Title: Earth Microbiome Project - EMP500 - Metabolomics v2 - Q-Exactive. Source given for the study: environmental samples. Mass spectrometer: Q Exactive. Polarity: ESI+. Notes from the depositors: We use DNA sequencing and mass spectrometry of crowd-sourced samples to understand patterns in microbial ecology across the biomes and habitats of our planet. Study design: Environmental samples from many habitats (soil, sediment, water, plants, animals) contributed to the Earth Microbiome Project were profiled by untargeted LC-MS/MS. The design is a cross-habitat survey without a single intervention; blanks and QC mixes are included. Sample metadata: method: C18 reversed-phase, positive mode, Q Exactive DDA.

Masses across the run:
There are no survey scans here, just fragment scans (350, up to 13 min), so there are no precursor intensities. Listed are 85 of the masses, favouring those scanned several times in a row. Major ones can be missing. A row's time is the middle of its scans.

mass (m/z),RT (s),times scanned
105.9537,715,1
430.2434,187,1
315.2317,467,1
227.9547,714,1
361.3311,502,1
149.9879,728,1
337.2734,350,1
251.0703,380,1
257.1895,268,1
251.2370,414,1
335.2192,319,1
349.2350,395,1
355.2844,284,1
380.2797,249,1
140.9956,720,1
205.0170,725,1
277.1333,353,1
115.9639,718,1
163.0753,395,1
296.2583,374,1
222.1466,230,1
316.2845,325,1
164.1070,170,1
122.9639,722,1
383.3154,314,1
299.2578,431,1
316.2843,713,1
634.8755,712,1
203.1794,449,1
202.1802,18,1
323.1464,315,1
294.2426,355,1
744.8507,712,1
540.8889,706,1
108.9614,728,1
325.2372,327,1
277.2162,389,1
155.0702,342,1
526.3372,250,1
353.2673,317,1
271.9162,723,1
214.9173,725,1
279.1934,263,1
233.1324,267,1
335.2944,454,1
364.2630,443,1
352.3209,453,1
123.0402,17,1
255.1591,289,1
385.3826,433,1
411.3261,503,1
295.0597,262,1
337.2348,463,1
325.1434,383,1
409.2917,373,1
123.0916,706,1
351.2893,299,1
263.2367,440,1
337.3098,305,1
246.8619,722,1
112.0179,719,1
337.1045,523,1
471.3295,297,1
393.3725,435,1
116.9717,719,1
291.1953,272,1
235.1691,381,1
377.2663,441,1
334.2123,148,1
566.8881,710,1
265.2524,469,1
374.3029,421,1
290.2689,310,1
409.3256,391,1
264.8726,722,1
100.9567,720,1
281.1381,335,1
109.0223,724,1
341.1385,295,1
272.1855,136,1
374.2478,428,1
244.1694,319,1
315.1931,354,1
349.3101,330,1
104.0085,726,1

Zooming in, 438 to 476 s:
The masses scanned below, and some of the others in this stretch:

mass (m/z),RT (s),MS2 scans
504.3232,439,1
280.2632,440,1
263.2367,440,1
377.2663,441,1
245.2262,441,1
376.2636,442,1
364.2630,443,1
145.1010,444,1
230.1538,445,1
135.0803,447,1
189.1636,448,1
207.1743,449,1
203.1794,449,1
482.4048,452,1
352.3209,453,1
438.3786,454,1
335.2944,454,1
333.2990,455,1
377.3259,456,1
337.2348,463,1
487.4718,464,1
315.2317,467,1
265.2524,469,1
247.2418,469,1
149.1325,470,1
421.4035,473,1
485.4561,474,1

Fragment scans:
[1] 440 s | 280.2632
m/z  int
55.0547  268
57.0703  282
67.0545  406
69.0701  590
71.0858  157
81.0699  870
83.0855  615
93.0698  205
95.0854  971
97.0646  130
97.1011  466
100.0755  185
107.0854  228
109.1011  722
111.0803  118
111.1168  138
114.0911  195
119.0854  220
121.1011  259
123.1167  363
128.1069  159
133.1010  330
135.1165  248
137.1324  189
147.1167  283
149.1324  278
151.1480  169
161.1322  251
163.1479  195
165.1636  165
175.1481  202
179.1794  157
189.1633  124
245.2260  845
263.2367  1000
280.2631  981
Composition C18H34NO+; not identified further. Likely class: Fatty Acyls.
Annotated peaks:
  280.2631: C18H34NO+ precursor
  263.2367: C18H31O+ (loss of NH3)
  245.2260: C18H29+ (loss of H2O + NH3)
  179.1794: C13H23+
  165.1636: C12H21+
  163.1479: C12H19+
  151.1480: C11H19+
  149.1324: C11H17+
  147.1167: C11H15+
  137.1324: C10H17+
  135.1165: C10H15+
  133.1010: C10H13+
  128.1069: C7H14NO+
  123.1167: C9H15+
  121.1011: C9H13+
  119.0854: C9H11+
  114.0911: C6H12NO+
  111.1168: C8H15+
  111.0803: C7H11O+
  109.1011: C8H13+
  107.0854: C8H11+
  100.0755: C5H10NO+
  97.1011: C7H13+
  97.0646: C6H9O+
  95.0854: C7H11+
  93.0698: C7H9+
  83.0855: C6H11+
  81.0699: C6H9+
  71.0858: C5H11+
  69.0701: C5H9+
  67.0545: C5H7+
  57.0703: C4H9+
  55.0547: C4H7+

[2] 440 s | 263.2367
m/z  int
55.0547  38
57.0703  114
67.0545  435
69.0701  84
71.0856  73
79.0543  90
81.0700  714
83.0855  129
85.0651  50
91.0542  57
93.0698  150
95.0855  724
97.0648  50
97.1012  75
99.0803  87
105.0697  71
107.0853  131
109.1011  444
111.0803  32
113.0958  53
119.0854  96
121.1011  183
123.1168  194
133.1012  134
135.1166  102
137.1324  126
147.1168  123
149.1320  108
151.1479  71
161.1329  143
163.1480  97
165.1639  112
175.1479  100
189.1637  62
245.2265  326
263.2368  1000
Composition C18H31O+; not identified further.
Annotated peaks:
  263.2368: C18H31O+ precursor
  245.2265: C18H29+ (loss of H2O)
  189.1637: C14H21+ (loss of C4H10O)
  175.1479: C13H19+ (loss of C5H12O)
  165.1639: C12H21+ (loss of C6H10O)
  163.1480: C12H19+
  161.1329: C12H17+
  151.1479: C11H19+
  149.1320: C11H17+
  147.1168: C11H15+
  137.1324: C10H17+
  135.1166: C10H15+
  133.1012: C10H13+
  123.1168: C9H15+
  121.1011: C9H13+
  119.0854: C9H11+
  113.0958: C7H13O+
  111.0803: C7H11O+
  109.1011: C8H13+
  107.0853: C8H11+
  105.0697: C8H9+
  99.0803: C6H11O+
  97.1012: C7H13+
  97.0648: C6H9O+
  95.0855: C7H11+
  93.0698: C7H9+
  91.0542: C7H7+
  85.0651: C5H9O+
  83.0855: C6H11+
  81.0700: C6H9+
  79.0543: C6H7+
  71.0856: C5H11+
  69.0701: C5H9+
  67.0545: C5H7+
  57.0703: C4H9+
  55.0547: C4H7+

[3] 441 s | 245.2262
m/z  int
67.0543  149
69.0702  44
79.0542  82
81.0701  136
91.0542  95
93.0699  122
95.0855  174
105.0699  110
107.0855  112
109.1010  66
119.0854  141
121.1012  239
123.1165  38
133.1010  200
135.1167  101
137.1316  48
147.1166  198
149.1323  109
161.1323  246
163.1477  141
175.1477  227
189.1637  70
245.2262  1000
Composition C18H29+; not identified further.
Annotated peaks:
  245.2262: C18H29+ precursor
  189.1637: C14H21+ (loss of C4H8)
  175.1477: C13H19+ (loss of C5H10)
  163.1477: C12H19+ (loss of C6H10)
  161.1323: C12H17+ (loss of C6H12)
  149.1323: C11H17+ (loss of C7H12)
  147.1166: C11H15+ (loss of C7H14)
  137.1316: C10H17+
  135.1167: C10H15+
  133.1010: C10H13+
  123.1165: C9H15+
  121.1012: C9H13+
  119.0854: C9H11+
  109.1010: C8H13+
  107.0855: C8H11+
  105.0699: C8H9+
  95.0855: C7H11+
  93.0699: C7H9+
  91.0542: C7H7+
  81.0701: C6H9+
  79.0542: C6H7+
  69.0702: C5H9+
  67.0543: C5H7+

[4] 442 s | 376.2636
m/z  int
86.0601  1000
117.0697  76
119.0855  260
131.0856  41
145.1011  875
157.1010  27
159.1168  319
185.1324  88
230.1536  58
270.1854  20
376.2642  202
Best ion formula, uncertain: C26H34NO+.
Annotated peaks:
  376.2642: C26H34NO+ precursor
  230.1536: C15H20NO+
  185.1324: C14H17+
  159.1168: C12H15+
  145.1011: C11H13+
  131.0856: C10H11+
  119.0855: C9H11+
  117.0697: C9H9+
  86.0601: C4H8NO+

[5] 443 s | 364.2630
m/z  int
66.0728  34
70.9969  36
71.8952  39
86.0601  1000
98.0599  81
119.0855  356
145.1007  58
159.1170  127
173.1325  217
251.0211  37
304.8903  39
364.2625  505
Composition C25H34NO+; not identified further.
Annotated peaks:
  364.2625: C25H34NO+ precursor
  173.1325: C13H17+
  159.1170: C12H15+
  145.1007: C11H13+
  119.0855: C9H11+
  98.0599: C5H8NO+
  86.0601: C4H8NO+

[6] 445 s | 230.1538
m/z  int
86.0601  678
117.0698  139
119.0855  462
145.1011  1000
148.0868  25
Composition C15H20NO+; not identified further.
Annotated peaks:
  145.1011: C11H13+ (loss of C4H7NO)
  119.0855: C9H11+
  117.0698: C9H9+
  86.0601: C4H8NO+

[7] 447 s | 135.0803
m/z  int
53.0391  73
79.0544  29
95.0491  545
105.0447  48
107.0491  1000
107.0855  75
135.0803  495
Composition C9H11O+; not identified further. Likely class: Phenol ethers.
Annotated peaks:
  135.0803: C9H11O+ precursor
  107.0855: C8H11+ (loss of CO)
  107.0491: C7H7O+ (loss of C2H4)
  95.0491: C6H7O+ (loss of C3H4)
  53.0391: C4H5+ (loss of C5H6O)

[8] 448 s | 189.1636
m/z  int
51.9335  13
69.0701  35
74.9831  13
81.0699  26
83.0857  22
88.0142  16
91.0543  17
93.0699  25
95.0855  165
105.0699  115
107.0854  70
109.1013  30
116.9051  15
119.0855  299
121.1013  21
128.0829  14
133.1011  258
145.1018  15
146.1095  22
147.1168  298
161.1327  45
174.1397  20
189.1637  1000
Composition C14H21+; not identified further.
Annotated peaks:
  189.1637: C14H21+ precursor
  161.1327: C12H17+ (loss of C2H4)
  147.1168: C11H15+ (loss of C3H6)
  145.1018: C11H13+ (loss of C3H8)
  133.1011: C10H13+ (loss of C4H8)
  121.1013: C9H13+ (loss of C5H8)
  119.0855: C9H11+ (loss of C5H10)
  109.1013: C8H13+ (loss of C6H8)
  107.0854: C8H11+ (loss of C6H10)
  105.0699: C8H9+ (loss of C6H12)
  95.0855: C7H11+ (loss of C7H10)
  93.0699: C7H9+ (loss of C7H12)
  91.0543: C7H7+ (loss of C7H14)
  83.0857: C6H11+
  81.0699: C6H9+
  69.0701: C5H9+

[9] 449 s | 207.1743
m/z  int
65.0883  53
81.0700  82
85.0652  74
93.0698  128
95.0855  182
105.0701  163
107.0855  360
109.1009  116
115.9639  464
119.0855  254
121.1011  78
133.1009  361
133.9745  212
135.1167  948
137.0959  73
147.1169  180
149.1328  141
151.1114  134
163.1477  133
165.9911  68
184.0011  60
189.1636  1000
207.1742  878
Composition C14H23O+; not identified further.
Annotated peaks:
  207.1742: C14H23O+ precursor
  189.1636: C14H21+ (loss of H2O)
  163.1477: C12H19+ (loss of C2H4O)
  151.1114: C10H15O+ (loss of C4H8)
  149.1328: C11H17+ (loss of C3H6O)
  147.1169: C11H15+ (loss of C3H8O)
  137.0959: C9H13O+ (loss of C5H10)
  135.1167: C10H15+ (loss of C4H8O)
  133.1009: C10H13+ (loss of C4H10O)
  121.1011: C9H13+ (loss of C5H10O)
  119.0855: C9H11+ (loss of C5H12O)
  109.1009: C8H13+ (loss of C6H10O)
  107.0855: C8H11+
  105.0701: C8H9+
  95.0855: C7H11+
  93.0698: C7H9+
  85.0652: C5H9O+
  81.0700: C6H9+

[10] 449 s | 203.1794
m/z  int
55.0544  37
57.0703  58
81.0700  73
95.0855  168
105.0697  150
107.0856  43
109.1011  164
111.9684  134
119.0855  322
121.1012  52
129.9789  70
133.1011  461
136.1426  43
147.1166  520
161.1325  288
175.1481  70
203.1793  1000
Composition C15H23+; not identified further.
Annotated peaks:
  203.1793: C15H23+ precursor
  175.1481: C13H19+ (loss of C2H4)
  161.1325: C12H17+ (loss of C3H6)
  147.1166: C11H15+ (loss of C4H8)
  133.1011: C10H13+ (loss of C5H10)
  121.1012: C9H13+ (loss of C6H10)
  119.0855: C9H11+ (loss of C6H12)
  109.1011: C8H13+ (loss of C7H10)
  107.0856: C8H11+ (loss of C7H12)
  105.0697: C8H9+ (loss of C7H14)
  95.0855: C7H11+
  81.0700: C6H9+
  57.0703: C4H9+
  55.0544: C4H7+

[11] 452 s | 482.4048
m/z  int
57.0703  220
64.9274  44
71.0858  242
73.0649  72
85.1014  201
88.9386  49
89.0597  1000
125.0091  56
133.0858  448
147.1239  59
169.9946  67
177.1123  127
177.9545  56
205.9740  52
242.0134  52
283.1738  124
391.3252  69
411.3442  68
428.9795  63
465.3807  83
Likely formula C25H52O7 ([M+NH4]+, ion C25H56NO7+). Likely class: Organooxygen compounds.
Annotated peaks:
  85.1014: C6H13+
  73.0649: C4H9O+
  71.0858: C5H11+
  57.0703: C4H9+

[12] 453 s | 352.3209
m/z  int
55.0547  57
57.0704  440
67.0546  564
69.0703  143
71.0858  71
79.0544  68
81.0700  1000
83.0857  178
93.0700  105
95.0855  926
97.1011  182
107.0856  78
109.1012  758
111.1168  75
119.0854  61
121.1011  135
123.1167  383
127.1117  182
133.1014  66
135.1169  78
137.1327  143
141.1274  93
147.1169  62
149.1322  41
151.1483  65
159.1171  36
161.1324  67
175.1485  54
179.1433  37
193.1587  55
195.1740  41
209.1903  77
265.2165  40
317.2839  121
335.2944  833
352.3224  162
A weak lead: FA 22:3, C22H38O2, [M+NH4]+.
Annotated peaks:
  352.3224: C22H42NO2+ precursor
  335.2944: C22H39O2+ (loss of NH3)
  317.2839: C22H37O+ (loss of H2O + NH3)
  265.2165: C17H29O2+ (loss of C5H13N)
  209.1903: C14H25O+
  195.1740: C13H23O+
  193.1587: C13H21O+
  175.1485: C13H19+
  161.1324: C12H17+
  151.1483: C11H19+
  149.1322: C11H17+
  147.1169: C11H15+
  141.1274: C9H17O+
  137.1327: C10H17+
  135.1169: C10H15+
  133.1014: C10H13+
  127.1117: C8H15O+
  123.1167: C9H15+
  121.1011: C9H13+
  119.0854: C9H11+
  111.1168: C8H15+
  109.1012: C8H13+
  107.0856: C8H11+
  97.1011: C7H13+
  95.0855: C7H11+
  93.0700: C7H9+
  83.0857: C6H11+
  81.0700: C6H9+
  79.0544: C6H7+
  71.0858: C5H11+
  69.0703: C5H9+
  67.0546: C5H7+
  57.0704: C4H9+
  55.0547: C4H7+

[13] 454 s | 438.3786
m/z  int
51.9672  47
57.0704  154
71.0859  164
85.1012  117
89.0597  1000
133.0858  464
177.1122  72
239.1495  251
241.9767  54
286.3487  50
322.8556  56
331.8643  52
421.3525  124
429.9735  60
Likely formula C23H48O6 ([M+NH4]+, ion C23H52NO6+). Likely class: Organooxygen compounds.
Annotated peaks:
  421.3525: C23H49O6+ (loss of NH3)
  239.1495: C10H23O6+
  85.1012: C6H13+
  71.0859: C5H11+
  57.0704: C4H9+

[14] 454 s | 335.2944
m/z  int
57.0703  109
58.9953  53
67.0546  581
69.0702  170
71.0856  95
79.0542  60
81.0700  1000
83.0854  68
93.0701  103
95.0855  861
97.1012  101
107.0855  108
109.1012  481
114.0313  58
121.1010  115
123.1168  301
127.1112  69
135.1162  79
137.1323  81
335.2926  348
Comes out with scan 12, and together they fit one molecule, C22H38O2, as [M+NH4]+ there and [M+H]+ here. That would make the ion C22H39O2+.
Annotated peaks:
  335.2926: C22H39O2+ precursor
  137.1323: C10H17+
  135.1162: C10H15+
  127.1112: C8H15O+
  123.1168: C9H15+
  121.1010: C9H13+
  109.1012: C8H13+
  107.0855: C8H11+
  97.1012: C7H13+
  95.0855: C7H11+
  93.0701: C7H9+
  83.0854: C6H11+
  81.0700: C6H9+
  79.0542: C6H7+
  71.0856: C5H11+
  69.0702: C5H9+
  67.0546: C5H7+
  57.0703: C4H9+

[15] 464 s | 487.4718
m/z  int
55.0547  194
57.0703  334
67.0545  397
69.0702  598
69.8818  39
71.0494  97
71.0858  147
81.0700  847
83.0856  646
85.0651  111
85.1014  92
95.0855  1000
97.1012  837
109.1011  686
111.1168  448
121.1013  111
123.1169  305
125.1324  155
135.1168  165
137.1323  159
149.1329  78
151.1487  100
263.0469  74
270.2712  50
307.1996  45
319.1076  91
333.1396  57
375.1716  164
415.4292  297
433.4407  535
Likely formula C30H62O4 ([M+H]+, ion C30H63O4+). Likely class: Fatty Acyls.
Annotated peaks:
  433.4407: C30H57O+ (loss of 3 H2O)
  415.4292: C30H55+
  151.1487: C11H19+
  149.1329: C11H17+
  137.1323: C10H17+
  135.1168: C10H15+
  125.1324: C9H17+
  123.1169: C9H15+
  121.1013: C9H13+
  111.1168: C8H15+
  109.1011: C8H13+
  97.1012: C7H13+
  95.0855: C7H11+
  85.1014: C6H13+
  85.0651: C5H9O+
  83.0856: C6H11+
  81.0700: C6H9+
  71.0858: C5H11+
  71.0494: C4H7O+
  69.0702: C5H9+
  67.0545: C5H7+
  57.0703: C4H9+
  55.0547: C4H7+
Chance of each structure for C30H62O4 [M+H]+:
  0.26 triacontane-1,3,27,29-tetrol, CC(O)CC(O)CCCCCCCCCCCCCCCCCCCCCCCC(O)CCO
  0.74 other

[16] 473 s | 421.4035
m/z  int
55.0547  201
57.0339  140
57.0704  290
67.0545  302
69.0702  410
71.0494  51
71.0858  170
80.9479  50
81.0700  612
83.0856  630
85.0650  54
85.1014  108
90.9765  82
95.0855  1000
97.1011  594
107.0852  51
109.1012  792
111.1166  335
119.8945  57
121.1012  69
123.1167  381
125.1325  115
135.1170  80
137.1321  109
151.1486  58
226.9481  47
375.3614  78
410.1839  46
Composition C28H53O2+; not identified further.
Annotated peaks:
  375.3614: C26H47O+ (loss of C2H6O)
  151.1486: C11H19+
  137.1321: C10H17+
  135.1170: C10H15+
  125.1325: C9H17+
  123.1167: C9H15+
  121.1012: C9H13+
  111.1166: C8H15+
  109.1012: C8H13+
  107.0852: C8H11+
  97.1011: C7H13+
  95.0855: C7H11+
  85.1014: C6H13+
  85.0650: C5H9O+
  83.0856: C6H11+
  81.0700: C6H9+
  71.0858: C5H11+
  71.0494: C4H7O+
  69.0702: C5H9+
  67.0545: C5H7+
  57.0704: C4H9+
  57.0339: C3H5O+
  55.0547: C4H7+

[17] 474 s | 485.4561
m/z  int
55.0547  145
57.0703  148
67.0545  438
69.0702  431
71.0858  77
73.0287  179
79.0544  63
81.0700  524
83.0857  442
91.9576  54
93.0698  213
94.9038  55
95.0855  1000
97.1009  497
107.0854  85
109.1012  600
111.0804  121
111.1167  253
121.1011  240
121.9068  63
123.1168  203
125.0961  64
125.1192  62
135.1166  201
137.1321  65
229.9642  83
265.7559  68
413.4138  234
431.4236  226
Likely formula C30H60O4 ([M+H]+, ion C30H61O4+).
Annotated peaks:
  431.4236: C30H55O+ (loss of 3 H2O)
  413.4138: C30H53+
  137.1321: C10H17+
  135.1166: C10H15+
  125.0961: C8H13O+
  123.1168: C9H15+
  121.1011: C9H13+
  111.1167: C8H15+
  111.0804: C7H11O+
  109.1012: C8H13+
  107.0854: C8H11+
  97.1009: C7H13+
  95.0855: C7H11+
  93.0698: C7H9+
  83.0857: C6H11+
  81.0700: C6H9+
  79.0544: C6H7+
  73.0287: C3H5O2+
  71.0858: C5H11+
  69.0702: C5H9+
  67.0545: C5H7+
  57.0703: C4H9+
  55.0547: C4H7+
Chance of each structure for C30H60O4 [M+H]+:
  0.26 2-[1,2,2-tris(2-hydroxyethyl)cyclodocosyl]ethanol, OCCC1(CCO)CCCCCCCCCCCCCCCCCCCCC1(CCO)CCO
  0.05 [1,2,2-tris(hydroxymethyl)cyclohexacosyl]methanol, OCC1(CO)CCCCCCCCCCCCCCCCCCCCCCCCC1(CO)CO
  0.05 cyclotriacontane-1,1,2,2-tetrol, OC1(O)CCCCCCCCCCCCCCCCCCCCCCCCCCCCC1(O)O
  0.64 other

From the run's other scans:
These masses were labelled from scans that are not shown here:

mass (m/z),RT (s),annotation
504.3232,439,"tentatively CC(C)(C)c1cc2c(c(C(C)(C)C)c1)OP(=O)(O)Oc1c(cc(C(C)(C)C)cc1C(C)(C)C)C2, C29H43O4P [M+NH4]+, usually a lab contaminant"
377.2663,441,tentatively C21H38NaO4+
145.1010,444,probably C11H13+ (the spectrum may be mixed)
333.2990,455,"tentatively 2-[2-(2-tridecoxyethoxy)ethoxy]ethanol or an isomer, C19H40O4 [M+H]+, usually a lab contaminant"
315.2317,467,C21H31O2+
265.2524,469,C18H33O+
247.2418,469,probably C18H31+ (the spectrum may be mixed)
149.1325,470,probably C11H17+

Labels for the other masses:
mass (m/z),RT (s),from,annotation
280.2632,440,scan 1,C18H34NO+
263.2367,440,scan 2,C18H31O+
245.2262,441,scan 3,C18H29+
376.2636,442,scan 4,tentatively C26H34NO+
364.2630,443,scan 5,C25H34NO+
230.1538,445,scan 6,C15H20NO+
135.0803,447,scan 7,C9H11O+
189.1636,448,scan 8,C14H21+
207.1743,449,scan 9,C14H23O+
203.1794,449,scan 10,C15H23+
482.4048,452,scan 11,probably C25H52O7 [M+NH4]+
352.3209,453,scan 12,"tentatively FA 22:3, C22H38O2 [M+NH4]+"
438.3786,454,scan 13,probably C23H48O6 [M+NH4]+
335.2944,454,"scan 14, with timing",probably [M+H]+ of the molecule that gives 352.3209 (tentatively FA 22:3)
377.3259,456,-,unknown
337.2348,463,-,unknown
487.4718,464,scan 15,probably C30H62O4 [M+H]+
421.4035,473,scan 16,C28H53O2+
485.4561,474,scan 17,probably C30H60O4 [M+H]+

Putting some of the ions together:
- At 453 s, 2 masses probably come from one molecule, tentatively FA 22:3 (C22H38O2): 352.3209 [M+NH4]+ and 335.2944 [M+H]+.